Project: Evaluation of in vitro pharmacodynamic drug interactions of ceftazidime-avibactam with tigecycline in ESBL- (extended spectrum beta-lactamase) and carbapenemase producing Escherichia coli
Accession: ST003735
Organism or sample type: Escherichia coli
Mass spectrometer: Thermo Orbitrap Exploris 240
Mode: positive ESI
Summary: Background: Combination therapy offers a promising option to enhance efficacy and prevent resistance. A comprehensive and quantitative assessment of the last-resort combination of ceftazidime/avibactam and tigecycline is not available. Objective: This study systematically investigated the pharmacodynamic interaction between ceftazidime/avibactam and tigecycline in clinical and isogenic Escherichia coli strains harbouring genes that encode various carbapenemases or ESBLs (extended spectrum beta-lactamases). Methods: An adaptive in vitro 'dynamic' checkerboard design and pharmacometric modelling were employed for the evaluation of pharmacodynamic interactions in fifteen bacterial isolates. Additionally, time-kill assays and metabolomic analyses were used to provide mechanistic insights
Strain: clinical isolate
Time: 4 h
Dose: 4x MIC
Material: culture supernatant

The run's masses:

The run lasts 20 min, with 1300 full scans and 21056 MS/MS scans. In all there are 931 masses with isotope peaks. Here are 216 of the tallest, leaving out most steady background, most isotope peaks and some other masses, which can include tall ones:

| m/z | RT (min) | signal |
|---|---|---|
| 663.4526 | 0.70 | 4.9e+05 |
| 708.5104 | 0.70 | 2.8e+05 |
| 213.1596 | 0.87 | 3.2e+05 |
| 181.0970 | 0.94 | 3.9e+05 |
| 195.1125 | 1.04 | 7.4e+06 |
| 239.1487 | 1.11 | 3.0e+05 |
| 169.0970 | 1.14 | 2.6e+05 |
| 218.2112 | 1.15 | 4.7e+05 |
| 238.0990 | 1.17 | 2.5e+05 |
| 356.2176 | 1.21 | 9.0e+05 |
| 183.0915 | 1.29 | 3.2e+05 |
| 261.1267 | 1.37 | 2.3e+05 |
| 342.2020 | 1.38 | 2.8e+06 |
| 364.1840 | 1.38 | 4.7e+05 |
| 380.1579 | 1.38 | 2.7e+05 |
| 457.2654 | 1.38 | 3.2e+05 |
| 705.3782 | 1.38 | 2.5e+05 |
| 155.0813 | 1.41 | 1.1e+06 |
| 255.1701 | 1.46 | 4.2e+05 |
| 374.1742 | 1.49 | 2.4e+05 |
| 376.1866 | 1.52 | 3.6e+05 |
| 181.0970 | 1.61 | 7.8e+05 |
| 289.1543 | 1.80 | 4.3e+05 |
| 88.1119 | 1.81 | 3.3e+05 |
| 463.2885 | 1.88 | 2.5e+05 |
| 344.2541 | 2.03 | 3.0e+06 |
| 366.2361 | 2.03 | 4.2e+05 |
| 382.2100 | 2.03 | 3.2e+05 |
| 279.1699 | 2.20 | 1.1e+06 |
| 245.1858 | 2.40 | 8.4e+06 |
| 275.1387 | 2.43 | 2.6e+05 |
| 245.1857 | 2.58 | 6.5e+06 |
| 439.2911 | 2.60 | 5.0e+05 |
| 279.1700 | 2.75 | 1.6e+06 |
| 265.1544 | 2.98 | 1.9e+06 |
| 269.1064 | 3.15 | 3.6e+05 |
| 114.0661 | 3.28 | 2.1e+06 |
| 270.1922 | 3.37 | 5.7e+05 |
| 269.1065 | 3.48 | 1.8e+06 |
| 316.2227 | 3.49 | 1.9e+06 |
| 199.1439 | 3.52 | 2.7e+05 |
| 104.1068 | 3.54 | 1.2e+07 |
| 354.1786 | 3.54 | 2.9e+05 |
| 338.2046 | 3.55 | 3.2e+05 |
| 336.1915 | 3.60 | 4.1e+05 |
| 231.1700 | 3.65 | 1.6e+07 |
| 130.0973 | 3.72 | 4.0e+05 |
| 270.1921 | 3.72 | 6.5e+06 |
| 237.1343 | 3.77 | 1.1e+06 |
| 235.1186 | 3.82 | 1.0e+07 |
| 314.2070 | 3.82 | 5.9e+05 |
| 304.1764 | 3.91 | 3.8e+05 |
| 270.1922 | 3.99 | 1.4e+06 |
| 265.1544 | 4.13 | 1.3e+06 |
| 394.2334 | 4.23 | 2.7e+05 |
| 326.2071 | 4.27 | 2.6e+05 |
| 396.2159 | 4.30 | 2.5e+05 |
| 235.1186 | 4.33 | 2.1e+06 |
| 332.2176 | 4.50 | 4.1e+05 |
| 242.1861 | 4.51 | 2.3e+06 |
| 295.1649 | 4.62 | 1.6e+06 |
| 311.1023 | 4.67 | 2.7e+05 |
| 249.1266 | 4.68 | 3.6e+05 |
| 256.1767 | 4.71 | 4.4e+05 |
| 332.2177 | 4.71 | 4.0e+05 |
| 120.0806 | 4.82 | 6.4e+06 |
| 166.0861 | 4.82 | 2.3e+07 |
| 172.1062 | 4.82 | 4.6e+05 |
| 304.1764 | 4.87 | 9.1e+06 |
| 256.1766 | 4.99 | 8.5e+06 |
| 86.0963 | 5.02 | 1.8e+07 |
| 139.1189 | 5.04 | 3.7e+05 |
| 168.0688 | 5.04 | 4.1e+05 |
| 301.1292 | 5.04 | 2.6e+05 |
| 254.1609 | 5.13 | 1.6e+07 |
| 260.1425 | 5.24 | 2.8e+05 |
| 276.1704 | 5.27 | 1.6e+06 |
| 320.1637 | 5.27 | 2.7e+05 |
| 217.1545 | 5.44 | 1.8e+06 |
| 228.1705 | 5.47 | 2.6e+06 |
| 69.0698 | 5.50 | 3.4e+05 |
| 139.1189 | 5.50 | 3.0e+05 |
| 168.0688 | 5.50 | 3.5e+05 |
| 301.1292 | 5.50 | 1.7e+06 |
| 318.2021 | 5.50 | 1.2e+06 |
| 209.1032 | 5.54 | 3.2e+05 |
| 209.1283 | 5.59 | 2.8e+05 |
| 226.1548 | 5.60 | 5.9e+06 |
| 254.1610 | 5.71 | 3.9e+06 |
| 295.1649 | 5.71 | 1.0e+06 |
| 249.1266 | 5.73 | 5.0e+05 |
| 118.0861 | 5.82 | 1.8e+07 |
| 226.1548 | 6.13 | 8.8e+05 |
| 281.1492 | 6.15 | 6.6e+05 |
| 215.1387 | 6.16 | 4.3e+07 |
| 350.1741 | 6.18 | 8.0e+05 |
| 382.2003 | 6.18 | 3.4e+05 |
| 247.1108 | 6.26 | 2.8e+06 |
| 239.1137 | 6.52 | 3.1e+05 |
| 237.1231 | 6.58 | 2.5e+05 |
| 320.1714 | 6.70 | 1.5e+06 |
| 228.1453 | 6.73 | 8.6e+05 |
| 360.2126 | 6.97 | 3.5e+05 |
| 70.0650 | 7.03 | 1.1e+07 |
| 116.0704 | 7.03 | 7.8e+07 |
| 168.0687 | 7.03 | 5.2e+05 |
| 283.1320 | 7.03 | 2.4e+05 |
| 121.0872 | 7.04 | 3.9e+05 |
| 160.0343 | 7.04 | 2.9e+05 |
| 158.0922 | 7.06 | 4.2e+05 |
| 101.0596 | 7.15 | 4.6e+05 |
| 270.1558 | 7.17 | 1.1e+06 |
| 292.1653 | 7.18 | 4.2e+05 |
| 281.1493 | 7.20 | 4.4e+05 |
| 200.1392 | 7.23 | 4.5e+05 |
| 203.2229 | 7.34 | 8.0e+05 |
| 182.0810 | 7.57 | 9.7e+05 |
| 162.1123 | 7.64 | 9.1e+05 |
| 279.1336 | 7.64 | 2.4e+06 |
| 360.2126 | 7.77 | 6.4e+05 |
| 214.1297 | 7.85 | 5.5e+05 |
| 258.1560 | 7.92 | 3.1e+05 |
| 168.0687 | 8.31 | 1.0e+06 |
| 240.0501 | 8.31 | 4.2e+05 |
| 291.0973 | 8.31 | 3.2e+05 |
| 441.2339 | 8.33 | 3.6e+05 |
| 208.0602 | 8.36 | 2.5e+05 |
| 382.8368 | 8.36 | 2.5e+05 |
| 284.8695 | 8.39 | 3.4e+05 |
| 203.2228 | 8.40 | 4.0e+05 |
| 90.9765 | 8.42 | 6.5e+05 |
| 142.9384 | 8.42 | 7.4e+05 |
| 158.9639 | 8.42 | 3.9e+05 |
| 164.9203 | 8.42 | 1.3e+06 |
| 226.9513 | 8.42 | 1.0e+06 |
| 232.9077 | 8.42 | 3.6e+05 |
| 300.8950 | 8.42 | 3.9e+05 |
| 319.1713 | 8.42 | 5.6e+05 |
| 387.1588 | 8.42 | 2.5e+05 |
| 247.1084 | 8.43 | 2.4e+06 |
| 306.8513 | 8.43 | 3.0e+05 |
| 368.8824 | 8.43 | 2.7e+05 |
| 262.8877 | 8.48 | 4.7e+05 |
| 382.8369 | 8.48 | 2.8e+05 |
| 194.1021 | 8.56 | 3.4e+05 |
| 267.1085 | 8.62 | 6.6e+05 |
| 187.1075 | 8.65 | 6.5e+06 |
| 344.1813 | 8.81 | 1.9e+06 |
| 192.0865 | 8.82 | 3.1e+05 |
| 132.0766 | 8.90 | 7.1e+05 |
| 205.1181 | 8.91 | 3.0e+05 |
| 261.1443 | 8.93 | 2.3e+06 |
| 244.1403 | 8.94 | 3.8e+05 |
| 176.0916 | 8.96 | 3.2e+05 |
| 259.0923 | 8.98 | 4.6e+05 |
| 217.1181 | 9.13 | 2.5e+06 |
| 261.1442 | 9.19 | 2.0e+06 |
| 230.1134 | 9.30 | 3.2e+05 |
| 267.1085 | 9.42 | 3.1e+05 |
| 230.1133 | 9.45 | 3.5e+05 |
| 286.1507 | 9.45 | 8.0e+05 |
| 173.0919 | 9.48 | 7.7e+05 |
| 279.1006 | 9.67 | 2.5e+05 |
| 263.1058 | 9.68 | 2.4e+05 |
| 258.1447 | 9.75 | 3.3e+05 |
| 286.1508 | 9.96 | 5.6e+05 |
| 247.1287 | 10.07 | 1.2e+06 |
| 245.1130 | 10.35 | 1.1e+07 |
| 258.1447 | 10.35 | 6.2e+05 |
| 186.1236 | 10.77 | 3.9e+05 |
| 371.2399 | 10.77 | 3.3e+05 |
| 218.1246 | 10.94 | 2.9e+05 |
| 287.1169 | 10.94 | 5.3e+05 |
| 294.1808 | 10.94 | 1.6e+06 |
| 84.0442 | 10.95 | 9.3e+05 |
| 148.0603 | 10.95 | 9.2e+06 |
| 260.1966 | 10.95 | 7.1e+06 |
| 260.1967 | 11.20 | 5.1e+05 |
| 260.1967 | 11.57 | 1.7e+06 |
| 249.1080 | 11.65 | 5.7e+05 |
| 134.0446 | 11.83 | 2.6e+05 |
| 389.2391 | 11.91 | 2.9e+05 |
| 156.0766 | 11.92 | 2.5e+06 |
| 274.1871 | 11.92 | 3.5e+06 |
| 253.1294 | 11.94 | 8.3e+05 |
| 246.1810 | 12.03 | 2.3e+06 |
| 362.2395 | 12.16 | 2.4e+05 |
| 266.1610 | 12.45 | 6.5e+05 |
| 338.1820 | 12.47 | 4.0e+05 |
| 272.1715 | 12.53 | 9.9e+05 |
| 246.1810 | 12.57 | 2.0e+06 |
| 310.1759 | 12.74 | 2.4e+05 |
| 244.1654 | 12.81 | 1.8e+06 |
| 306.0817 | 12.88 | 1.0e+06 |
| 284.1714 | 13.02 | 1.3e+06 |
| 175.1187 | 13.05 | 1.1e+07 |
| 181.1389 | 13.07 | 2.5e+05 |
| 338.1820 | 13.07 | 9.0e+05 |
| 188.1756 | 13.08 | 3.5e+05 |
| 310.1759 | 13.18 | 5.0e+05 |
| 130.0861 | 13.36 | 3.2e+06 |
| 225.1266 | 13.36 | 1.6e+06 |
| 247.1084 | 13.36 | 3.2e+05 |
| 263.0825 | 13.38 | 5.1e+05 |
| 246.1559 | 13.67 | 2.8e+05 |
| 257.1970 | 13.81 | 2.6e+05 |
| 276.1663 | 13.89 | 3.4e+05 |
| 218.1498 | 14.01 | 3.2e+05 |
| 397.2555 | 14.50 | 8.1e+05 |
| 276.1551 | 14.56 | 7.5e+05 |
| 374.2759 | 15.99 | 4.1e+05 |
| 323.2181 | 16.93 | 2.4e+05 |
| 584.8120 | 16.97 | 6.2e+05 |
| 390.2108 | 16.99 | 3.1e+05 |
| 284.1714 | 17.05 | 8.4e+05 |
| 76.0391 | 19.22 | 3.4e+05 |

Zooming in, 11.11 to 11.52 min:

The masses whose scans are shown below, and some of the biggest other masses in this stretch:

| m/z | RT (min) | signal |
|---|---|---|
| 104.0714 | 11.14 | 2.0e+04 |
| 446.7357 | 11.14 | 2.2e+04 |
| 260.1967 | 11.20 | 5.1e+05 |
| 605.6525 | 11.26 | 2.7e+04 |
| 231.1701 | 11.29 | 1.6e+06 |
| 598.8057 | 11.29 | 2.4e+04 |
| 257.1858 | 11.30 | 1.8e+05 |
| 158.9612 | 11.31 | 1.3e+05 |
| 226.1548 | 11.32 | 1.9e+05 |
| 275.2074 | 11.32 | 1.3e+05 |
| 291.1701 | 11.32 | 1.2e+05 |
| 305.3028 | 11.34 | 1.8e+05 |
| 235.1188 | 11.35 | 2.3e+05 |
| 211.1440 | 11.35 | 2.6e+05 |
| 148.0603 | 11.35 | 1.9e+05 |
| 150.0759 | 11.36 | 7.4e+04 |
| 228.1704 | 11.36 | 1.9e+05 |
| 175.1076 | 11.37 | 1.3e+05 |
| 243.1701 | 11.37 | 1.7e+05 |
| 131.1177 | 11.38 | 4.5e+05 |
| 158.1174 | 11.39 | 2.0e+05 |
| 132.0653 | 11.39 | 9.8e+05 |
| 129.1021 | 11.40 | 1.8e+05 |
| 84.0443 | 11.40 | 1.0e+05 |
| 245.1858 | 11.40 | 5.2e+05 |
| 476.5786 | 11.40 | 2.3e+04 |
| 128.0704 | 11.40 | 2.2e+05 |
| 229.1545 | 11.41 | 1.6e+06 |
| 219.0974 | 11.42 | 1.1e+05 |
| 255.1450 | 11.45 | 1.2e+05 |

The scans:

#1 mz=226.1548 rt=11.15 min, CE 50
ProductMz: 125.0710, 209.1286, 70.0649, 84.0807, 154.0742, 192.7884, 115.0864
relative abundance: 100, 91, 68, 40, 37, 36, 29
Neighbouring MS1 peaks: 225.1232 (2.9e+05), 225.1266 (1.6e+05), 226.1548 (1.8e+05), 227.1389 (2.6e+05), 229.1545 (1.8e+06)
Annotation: Likely formula C11H19N3O2 ([M+H]+, ion C11H20N3O2+). Estimated probability 0.80.
Fragment ions:
m/z 209.1286 C11H17N2O2+ (NH3 lost)
m/z 154.0742 C7H10N2O2+•
m/z 125.0710 C6H9N2O+ (C5H11NO lost)
m/z 115.0864 C5H11N2O+ (C6H9NO lost)
m/z 84.0807 C5H10N+ (C6H10N2O2 lost)
m/z 70.0649 C4H8N+ (C7H12N2O2 lost)

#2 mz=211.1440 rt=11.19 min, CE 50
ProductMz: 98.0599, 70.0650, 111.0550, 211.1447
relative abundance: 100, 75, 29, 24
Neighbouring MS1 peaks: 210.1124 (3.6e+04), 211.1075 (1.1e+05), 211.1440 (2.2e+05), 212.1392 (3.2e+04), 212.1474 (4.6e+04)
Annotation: Ion formula C11H19N2O2+; adduct and structure open. Estimated probability 1.00. Likely class: Carboxylic acids and derivatives.
Fragment ions:
m/z 211.1447 C11H19N2O2+ precursor
m/z 111.0550 C5H7N2O+ (C6H12O lost)
m/z 98.0599 C5H8NO+ (C6H11NO lost)
m/z 70.0650 C4H8N+ (C7H11NO2 lost)

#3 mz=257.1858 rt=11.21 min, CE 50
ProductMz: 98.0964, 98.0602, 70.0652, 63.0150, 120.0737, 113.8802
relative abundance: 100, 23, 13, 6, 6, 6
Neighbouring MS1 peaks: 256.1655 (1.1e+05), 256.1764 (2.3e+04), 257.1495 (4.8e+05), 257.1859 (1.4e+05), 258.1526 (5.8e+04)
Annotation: Ion formula C13H25N2O3+; adduct and structure open. Estimated probability 0.97.
Fragment ions:
m/z 98.0964 C6H12N+ (C7H13NO3 lost)
m/z 98.0602 C5H8NO+ (C8H17NO2 lost)
m/z 70.0652 C4H8N+ (C9H17NO3 lost)

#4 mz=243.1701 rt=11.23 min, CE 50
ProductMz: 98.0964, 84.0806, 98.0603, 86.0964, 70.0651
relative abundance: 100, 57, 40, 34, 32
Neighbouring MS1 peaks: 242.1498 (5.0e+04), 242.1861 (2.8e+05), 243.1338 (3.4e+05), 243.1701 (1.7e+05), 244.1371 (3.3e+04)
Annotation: Ion formula C12H23N2O3+; adduct and structure open. Estimated probability 0.96.
Fragment ions:
m/z 98.0964 C6H12N+ (C6H11NO3 lost)
m/z 98.0603 C5H8NO+ (C7H15NO2 lost)
m/z 86.0964 C5H12N+ (C7H11NO3 lost)
m/z 84.0806 C5H10N+ (C7H13NO3 lost)
m/z 70.0651 C4H8N+ (C8H15NO3 lost)

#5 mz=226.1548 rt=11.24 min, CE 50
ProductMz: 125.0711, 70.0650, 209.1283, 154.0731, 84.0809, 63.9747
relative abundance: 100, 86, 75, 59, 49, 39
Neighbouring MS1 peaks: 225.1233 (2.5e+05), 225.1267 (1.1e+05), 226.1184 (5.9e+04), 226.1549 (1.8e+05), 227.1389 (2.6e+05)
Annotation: Likely formula C11H19N3O2 ([M+H]+, ion C11H20N3O2+). Estimated probability 0.81.
Fragment ions:
m/z 209.1283 C11H17N2O2+ (NH3 lost)
m/z 154.0731 C7H10N2O2+•
m/z 125.0711 C6H9N2O+ (C5H11NO lost)
m/z 84.0809 C5H10N+ (C6H10N2O2 lost)
m/z 70.0650 C4H8N+ (C7H12N2O2 lost)

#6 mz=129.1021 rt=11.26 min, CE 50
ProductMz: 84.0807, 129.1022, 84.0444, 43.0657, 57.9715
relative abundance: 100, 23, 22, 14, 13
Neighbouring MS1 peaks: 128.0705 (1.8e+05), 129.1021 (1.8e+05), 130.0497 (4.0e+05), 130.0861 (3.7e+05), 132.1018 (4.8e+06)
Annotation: Ion formula C6H13N2O+; adduct and structure open. May be an in-source fragment. Estimated probability 1.00.
Fragment ions:
m/z 129.1022 C6H13N2O+ precursor
m/z 84.0807 C5H10N+ (CH3NO lost)
m/z 84.0444 C4H6NO+ (C2H7N lost)

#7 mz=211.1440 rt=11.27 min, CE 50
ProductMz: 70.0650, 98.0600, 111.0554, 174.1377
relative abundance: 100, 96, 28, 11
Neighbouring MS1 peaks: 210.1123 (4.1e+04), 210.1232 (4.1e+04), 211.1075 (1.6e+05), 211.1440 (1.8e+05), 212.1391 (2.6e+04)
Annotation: Ion formula C11H19N2O2+; adduct and structure open. Estimated probability 1.00.
Fragment ions:
m/z 111.0554 C5H7N2O+ (C6H12O lost)
m/z 98.0600 C5H8NO+ (C6H11NO lost)
m/z 70.0650 C4H8N+ (C7H11NO2 lost)

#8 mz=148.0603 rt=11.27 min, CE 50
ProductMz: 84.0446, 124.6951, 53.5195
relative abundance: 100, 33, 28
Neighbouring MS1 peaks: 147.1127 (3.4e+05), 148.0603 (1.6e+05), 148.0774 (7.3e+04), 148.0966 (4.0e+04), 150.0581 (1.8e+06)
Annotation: Likely glutamic acid, NC(CCC(=O)O)C(=O)O (C5H9NO4, [M+H]+). Estimated probability 0.87. Likely class: Carboxylic acids and derivatives. A better scan would help confirm this.
Ranked candidates for C5H9NO4 [M+H]+:
0.87 glutamic acid, NC(CCC(=O)O)C(=O)O
0.13 not listed
Fragment ions:
m/z 84.0446 C4H6NO+ (CH2O2 + H2O lost)

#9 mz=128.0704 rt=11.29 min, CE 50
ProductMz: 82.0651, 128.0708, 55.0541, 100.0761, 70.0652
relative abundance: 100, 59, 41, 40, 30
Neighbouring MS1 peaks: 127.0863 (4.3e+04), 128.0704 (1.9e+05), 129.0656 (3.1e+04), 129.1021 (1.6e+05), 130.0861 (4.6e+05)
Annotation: Ion formula C6H10NO2+; adduct and structure open. Estimated probability 1.00.
Ranked candidates:
0.31 O=C(O)C1=NCCCC1 as [M+H]+
0.07 Isoguvacine, O=C(O)C1=CCNCC1 as [M+H]+
0.04 O=C(O)C1CCC(O)CN1 as [M+H-H2O]+
0.04 4-Methylene-proline, C=C1CNC(C(=O)O)C1 as [M+H]+
0.54 not listed
Fragment ions:
m/z 128.0708 C6H10NO2+ precursor
m/z 100.0761 C5H10NO+ (CO lost)
m/z 82.0651 C5H8N+ (CH2O2 lost)
m/z 70.0652 C4H8N+ (C2H2O2 lost)
m/z 55.0541 C4H7+ (C2H3NO2 lost)

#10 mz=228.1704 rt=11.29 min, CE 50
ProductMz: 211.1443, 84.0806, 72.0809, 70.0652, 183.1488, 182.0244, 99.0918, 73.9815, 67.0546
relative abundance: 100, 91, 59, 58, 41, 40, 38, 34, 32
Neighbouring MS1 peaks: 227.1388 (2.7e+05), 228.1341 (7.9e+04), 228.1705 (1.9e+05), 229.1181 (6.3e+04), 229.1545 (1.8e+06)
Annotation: Ion formula C11H22N3O2+; adduct and structure open. Estimated probability 0.97.
Fragment ions:
m/z 211.1443 C11H19N2O2+ (NH3 lost)
m/z 183.1488 C10H19N2O+ (CH3NO lost)
m/z 99.0918 C5H11N2+ (C6H11NO2 lost)
m/z 84.0806 C5H10N+ (C6H12N2O2 lost)
m/z 72.0809 C4H10N+ (C7H12N2O2 lost)
m/z 70.0652 C4H8N+ (C7H14N2O2 lost)
m/z 67.0546 C5H7+ (C6H15N3O2 lost)

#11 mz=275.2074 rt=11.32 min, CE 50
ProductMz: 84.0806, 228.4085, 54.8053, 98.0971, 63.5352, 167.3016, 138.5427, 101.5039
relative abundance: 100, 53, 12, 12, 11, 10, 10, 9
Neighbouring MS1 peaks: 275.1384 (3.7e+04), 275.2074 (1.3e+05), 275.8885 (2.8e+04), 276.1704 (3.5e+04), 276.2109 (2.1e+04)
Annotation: Likely formula C12H26N4O3 ([M+H]+, ion C12H27N4O3+). Estimated probability 0.80.
Fragment ions:
m/z 98.0971 C6H12N+ (C6H15N3O3 lost)
m/z 84.0806 C5H10N+ (C7H17N3O3 lost)

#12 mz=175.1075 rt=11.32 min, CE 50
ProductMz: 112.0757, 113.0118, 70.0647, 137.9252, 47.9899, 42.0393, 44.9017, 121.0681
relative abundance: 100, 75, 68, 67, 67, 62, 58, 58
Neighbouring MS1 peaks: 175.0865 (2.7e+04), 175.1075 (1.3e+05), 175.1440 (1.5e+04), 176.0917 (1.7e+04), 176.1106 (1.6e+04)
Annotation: Best ion formula, uncertain: C7H15N2O3+. Some main peaks are unassigned, so the spectrum may be mixed.

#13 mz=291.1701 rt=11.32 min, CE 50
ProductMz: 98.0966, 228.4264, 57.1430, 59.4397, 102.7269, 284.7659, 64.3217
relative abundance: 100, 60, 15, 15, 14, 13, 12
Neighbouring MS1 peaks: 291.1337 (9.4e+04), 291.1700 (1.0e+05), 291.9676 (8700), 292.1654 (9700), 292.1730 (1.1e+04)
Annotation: Ion formula C16H23N2O3+; adduct and structure open. A better scan would help confirm this. Some main peaks are unassigned, so the spectrum may be mixed.

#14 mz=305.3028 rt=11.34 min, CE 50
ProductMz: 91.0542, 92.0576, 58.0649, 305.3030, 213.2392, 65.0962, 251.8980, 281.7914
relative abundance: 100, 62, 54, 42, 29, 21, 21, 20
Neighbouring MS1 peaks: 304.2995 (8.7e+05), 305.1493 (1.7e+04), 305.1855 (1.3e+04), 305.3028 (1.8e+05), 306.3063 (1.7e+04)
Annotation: [M]+ of C21H38N: Benzododecinium, CCCCCCCCCCCC[N+](C)(C)Cc1ccccc1, or an isomer much like it. What was isolated is the M+1 isotope of that ion. Estimated probability 0.90.

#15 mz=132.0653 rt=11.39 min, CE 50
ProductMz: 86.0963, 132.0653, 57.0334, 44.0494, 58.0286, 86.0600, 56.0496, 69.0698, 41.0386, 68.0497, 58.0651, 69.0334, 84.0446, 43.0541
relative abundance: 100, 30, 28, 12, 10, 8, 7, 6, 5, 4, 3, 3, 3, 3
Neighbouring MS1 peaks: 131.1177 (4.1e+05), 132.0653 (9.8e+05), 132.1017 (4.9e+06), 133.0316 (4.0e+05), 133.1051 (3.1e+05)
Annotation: Ion formula C5H10NO3+; adduct and structure open. Some main peaks are unassigned, so the spectrum may be mixed. The spectrum may be mixed.

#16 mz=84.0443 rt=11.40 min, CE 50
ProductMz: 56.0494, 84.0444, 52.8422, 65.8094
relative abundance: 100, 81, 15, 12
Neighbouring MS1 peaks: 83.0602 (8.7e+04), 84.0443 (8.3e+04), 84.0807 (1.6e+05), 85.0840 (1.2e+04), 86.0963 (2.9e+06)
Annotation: Ion formula C4H6NO+; adduct and structure open. A better scan would help confirm this. Estimated probability 0.98. The spectrum may be mixed.
Fragment ions:
m/z 84.0444 C4H6NO+ precursor
m/z 56.0494 C3H6N+ (CO lost)

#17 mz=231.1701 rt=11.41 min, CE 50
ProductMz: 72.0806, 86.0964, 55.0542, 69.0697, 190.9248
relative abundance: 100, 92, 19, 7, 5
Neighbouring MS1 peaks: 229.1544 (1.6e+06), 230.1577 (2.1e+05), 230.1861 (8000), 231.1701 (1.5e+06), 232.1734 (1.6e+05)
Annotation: Tentatively ValylIsoleucine, CCC(C)C(NC(=O)C(N)C(C)C)C(=O)O or a related isomer (C11H22N2O3, [M+H]+). Estimated probability 0.55.
Fragment ions:
m/z 86.0964 C5H12N+ (C6H11NO3 lost)
m/z 72.0806 C4H10N+ (C7H13NO3 lost)
m/z 69.0697 C5H9+ (C6H14N2O3 lost)
m/z 55.0542 C4H7+ (C7H16N2O3 lost)

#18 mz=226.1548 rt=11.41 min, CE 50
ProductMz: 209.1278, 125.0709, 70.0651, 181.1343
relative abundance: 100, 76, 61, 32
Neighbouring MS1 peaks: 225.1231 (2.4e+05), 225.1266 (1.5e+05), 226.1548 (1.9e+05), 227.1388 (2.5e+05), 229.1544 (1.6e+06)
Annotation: Likely formula C11H19N3O2 ([M+H]+, ion C11H20N3O2+). Estimated probability 0.81.
Fragment ions:
m/z 209.1278 C11H17N2O2+ (NH3 lost)
m/z 181.1343 C10H17N2O+ (CH3NO lost)
m/z 125.0709 C6H9N2O+ (C5H11NO lost)
m/z 70.0651 C4H8N+ (C7H12N2O2 lost)

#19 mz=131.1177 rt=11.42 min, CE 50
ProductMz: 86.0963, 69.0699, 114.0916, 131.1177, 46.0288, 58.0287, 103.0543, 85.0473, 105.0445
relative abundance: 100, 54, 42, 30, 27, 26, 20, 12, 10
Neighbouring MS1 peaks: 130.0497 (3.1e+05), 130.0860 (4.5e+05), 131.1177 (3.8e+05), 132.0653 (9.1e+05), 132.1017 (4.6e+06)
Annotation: Likely formula C6H14N2O ([M+H]+, ion C6H15N2O+). Estimated probability 0.96.
Ranked candidates for C6H14N2O [M+H]+:
0.45 N-(5-aminopentyl)formamide, NCCCCCNC=O
0.55 not listed
Fragment ions:
m/z 131.1177 C6H15N2O+ precursor
m/z 114.0916 C6H12NO+ (NH3 lost)
m/z 86.0963 C5H12N+ (CH3NO lost)
m/z 69.0699 C5H9+ (CH6N2O lost)
m/z 58.0287 C2H4NO+ (C4H11N lost)
m/z 46.0288 CH4NO+ (C5H11N lost)

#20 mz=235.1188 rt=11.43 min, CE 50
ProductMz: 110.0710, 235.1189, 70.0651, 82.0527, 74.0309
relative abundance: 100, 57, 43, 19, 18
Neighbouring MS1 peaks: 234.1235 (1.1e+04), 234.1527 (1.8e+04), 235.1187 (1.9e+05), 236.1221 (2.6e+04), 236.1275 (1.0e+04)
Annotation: Best structure, with high confidence: Cyclo(his-pro), O=C1C(Cc2cnc[nH]2)N=C(O)C2CCCN12 (C11H14N4O2, [M+H]+). Estimated probability 0.96.
Ranked candidates for C11H14N4O2 [M+H]+:
0.96 Cyclo(his-pro), O=C1C(Cc2cnc[nH]2)N=C(O)C2CCCN12
0.04 not listed
Fragment ions:
m/z 235.1189 C11H15N4O2+ precursor
m/z 110.0710 C5H8N3+ histidine immonium
m/z 70.0651 C4H8N+ pyrrolinium (proline/pyrrolidine immonium)

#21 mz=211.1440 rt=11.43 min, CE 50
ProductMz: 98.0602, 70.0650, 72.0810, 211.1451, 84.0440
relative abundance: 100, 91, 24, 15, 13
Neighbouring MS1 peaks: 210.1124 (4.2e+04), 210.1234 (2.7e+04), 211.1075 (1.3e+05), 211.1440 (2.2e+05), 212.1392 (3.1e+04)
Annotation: Likely formula C11H18N2O2 ([M+H]+, ion C11H19N2O2+). Estimated probability 0.75.
Ranked candidates for C11H18N2O2 [M+H]+:
0.26 Cyclo(proline-leucine), CC(C)CC1NC(=O)C2CCCN2C1=O
0.74 not listed
Fragment ions:
m/z 211.1451 C11H19N2O2+ precursor
m/z 98.0602 C5H8NO+ (C6H11NO lost)
m/z 84.0440 C4H6NO+ (C7H13NO lost)
m/z 72.0810 C4H10N+ (C7H9NO2 lost)
m/z 70.0650 C4H8N+ (C7H11NO2 lost)

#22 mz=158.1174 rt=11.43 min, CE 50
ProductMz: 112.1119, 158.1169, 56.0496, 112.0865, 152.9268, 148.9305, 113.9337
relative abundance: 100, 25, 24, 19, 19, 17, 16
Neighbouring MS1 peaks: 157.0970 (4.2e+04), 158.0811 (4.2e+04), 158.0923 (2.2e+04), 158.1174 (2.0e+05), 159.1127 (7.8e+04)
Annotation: Ion formula C8H16NO2+; adduct and structure open. Estimated probability 0.98.
Fragment ions:
m/z 158.1169 C8H16NO2+ precursor
m/z 112.1119 C7H14N+ (CH2O2 lost)
m/z 56.0496 C3H6N+ (C5H10O2 lost)

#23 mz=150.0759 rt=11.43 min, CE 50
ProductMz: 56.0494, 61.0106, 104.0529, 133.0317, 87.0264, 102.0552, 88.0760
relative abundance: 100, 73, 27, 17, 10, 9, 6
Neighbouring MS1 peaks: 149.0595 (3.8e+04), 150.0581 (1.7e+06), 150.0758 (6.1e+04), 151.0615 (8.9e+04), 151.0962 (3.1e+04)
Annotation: Likely formula C5H11NO4 ([M+H]+, ion C5H12NO4+). Some main peaks are unassigned, so the spectrum may be mixed. The spectrum may be mixed.

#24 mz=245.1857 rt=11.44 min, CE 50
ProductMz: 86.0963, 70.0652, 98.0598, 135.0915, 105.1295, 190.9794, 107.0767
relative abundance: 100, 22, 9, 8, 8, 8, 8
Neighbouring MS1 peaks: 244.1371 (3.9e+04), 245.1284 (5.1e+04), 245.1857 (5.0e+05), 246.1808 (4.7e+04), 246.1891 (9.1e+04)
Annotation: Ion formula C12H25N2O3+; adduct and structure open. Estimated probability 0.97.
Fragment ions:
m/z 98.0598 C5H8NO+ (C7H17NO2 lost)
m/z 86.0963 C5H12N+ (C7H13NO3 lost)
m/z 70.0652 C4H8N+ (C8H17NO3 lost)

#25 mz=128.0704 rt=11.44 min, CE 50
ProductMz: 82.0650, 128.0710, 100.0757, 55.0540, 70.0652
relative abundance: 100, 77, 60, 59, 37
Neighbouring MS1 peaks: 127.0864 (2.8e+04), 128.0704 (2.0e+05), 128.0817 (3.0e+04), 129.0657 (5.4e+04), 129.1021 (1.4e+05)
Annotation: Likely formula C6H9NO2 ([M+H]+, ion C6H10NO2+). Estimated probability 0.79.
Fragment ions:
m/z 128.0710 C6H10NO2+ precursor
m/z 100.0757 C5H10NO+ (CO lost)
m/z 82.0650 C5H8N+ (CH2O2 lost)
m/z 70.0652 C4H8N+ (C2H2O2 lost)
m/z 55.0540 C4H7+ (C2H3NO2 lost)

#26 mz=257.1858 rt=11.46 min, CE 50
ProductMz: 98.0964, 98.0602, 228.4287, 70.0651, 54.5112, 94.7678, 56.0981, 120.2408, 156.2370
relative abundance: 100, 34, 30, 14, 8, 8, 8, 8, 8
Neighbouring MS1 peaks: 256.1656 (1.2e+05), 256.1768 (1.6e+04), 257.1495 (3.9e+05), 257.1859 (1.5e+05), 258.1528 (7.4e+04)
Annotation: Ion formula C13H25N2O3+; adduct and structure open. Estimated probability 0.97. The spectrum may be mixed.
Fragment ions:
m/z 98.0964 C6H12N+ (C7H13NO3 lost)
m/z 98.0602 C5H8NO+ (C8H17NO2 lost)
m/z 70.0651 C4H8N+ (C9H17NO3 lost)

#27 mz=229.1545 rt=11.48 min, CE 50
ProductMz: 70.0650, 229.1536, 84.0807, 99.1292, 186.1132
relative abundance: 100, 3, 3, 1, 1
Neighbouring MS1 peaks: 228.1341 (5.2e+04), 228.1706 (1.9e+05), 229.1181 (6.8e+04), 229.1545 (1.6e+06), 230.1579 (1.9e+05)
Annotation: Likely formula C11H20N2O3 ([M+H]+, ion C11H21N2O3+). Estimated probability 0.73.
Fragment ions:
m/z 229.1536 C11H21N2O3+ precursor
m/z 70.0650 C4H8N+ (C7H13NO3 lost)

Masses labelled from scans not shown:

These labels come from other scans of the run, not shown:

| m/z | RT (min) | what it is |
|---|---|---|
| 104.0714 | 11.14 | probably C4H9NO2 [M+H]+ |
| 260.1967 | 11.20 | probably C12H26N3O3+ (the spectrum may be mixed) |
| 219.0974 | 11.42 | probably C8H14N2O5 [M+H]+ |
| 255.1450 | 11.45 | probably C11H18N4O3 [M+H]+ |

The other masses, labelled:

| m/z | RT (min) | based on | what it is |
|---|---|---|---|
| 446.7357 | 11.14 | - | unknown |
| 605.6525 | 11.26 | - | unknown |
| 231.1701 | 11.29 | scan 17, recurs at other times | tentatively ValylIsoleucine or an isomer, C11H22N2O3 [M+H]+ (perhaps background, or a peak's tail) |
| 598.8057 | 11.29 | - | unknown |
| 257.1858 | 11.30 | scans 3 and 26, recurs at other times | C13H25N2O3+ (perhaps background, or a peak's tail) |
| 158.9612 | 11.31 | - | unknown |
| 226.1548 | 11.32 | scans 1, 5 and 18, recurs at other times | probably C11H19N3O2 [M+H]+ (perhaps background, or a peak's tail) |
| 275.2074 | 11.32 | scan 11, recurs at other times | probably C12H26N4O3 [M+H]+ (perhaps background, or a peak's tail) |
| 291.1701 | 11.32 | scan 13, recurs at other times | probably C16H23N2O3+ (the spectrum may be mixed) (perhaps background, or a peak's tail) |
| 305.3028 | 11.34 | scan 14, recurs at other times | perhaps an isotope peak of C21H38N+ (perhaps background, or a peak's tail) |
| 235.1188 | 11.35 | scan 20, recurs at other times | Cyclo(his-pro), C11H14N4O2 [M+H]+ (perhaps background, or a peak's tail) |
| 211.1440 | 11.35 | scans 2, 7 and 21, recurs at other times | probably C11H18N2O2 [M+H]+ (perhaps background, or a peak's tail) |
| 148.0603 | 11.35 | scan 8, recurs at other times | likely glutamic acid, C5H9NO4 [M+H]+ (perhaps background, or a peak's tail) |
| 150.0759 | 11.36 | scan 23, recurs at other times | probably C5H11NO4 [M+H]+ (the spectrum may be mixed) (perhaps background, or a peak's tail) |
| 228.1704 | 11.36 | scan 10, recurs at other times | C11H22N3O2+ (perhaps background, or a peak's tail) |
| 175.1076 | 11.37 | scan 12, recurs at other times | tentatively C7H15N2O3+ (the spectrum may be mixed) (perhaps background, or a peak's tail) |
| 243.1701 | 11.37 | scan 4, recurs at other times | C12H23N2O3+ (perhaps background, or a peak's tail) |
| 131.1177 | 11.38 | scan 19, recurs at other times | probably C6H14N2O [M+H]+ (perhaps background, or a peak's tail) |
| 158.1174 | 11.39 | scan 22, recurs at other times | C8H16NO2+ (perhaps background, or a peak's tail) |
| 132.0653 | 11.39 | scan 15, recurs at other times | probably C5H10NO3+ (the spectrum may be mixed) (perhaps background, or a peak's tail) |
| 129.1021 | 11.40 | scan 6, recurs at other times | C6H13N2O+ (perhaps background, or a peak's tail) |
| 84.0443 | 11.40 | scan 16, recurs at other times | probably C4H6NO+ (the spectrum may be mixed) (perhaps background, or a peak's tail) |
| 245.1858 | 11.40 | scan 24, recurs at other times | C12H25N2O3+ (perhaps background, or a peak's tail) |
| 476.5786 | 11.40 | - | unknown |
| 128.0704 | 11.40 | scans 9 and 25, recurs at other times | probably C6H9NO2 [M+H]+ (perhaps background, or a peak's tail) |
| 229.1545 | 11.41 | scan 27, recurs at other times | probably C11H20N2O3 [M+H]+ (perhaps background, or a peak's tail) |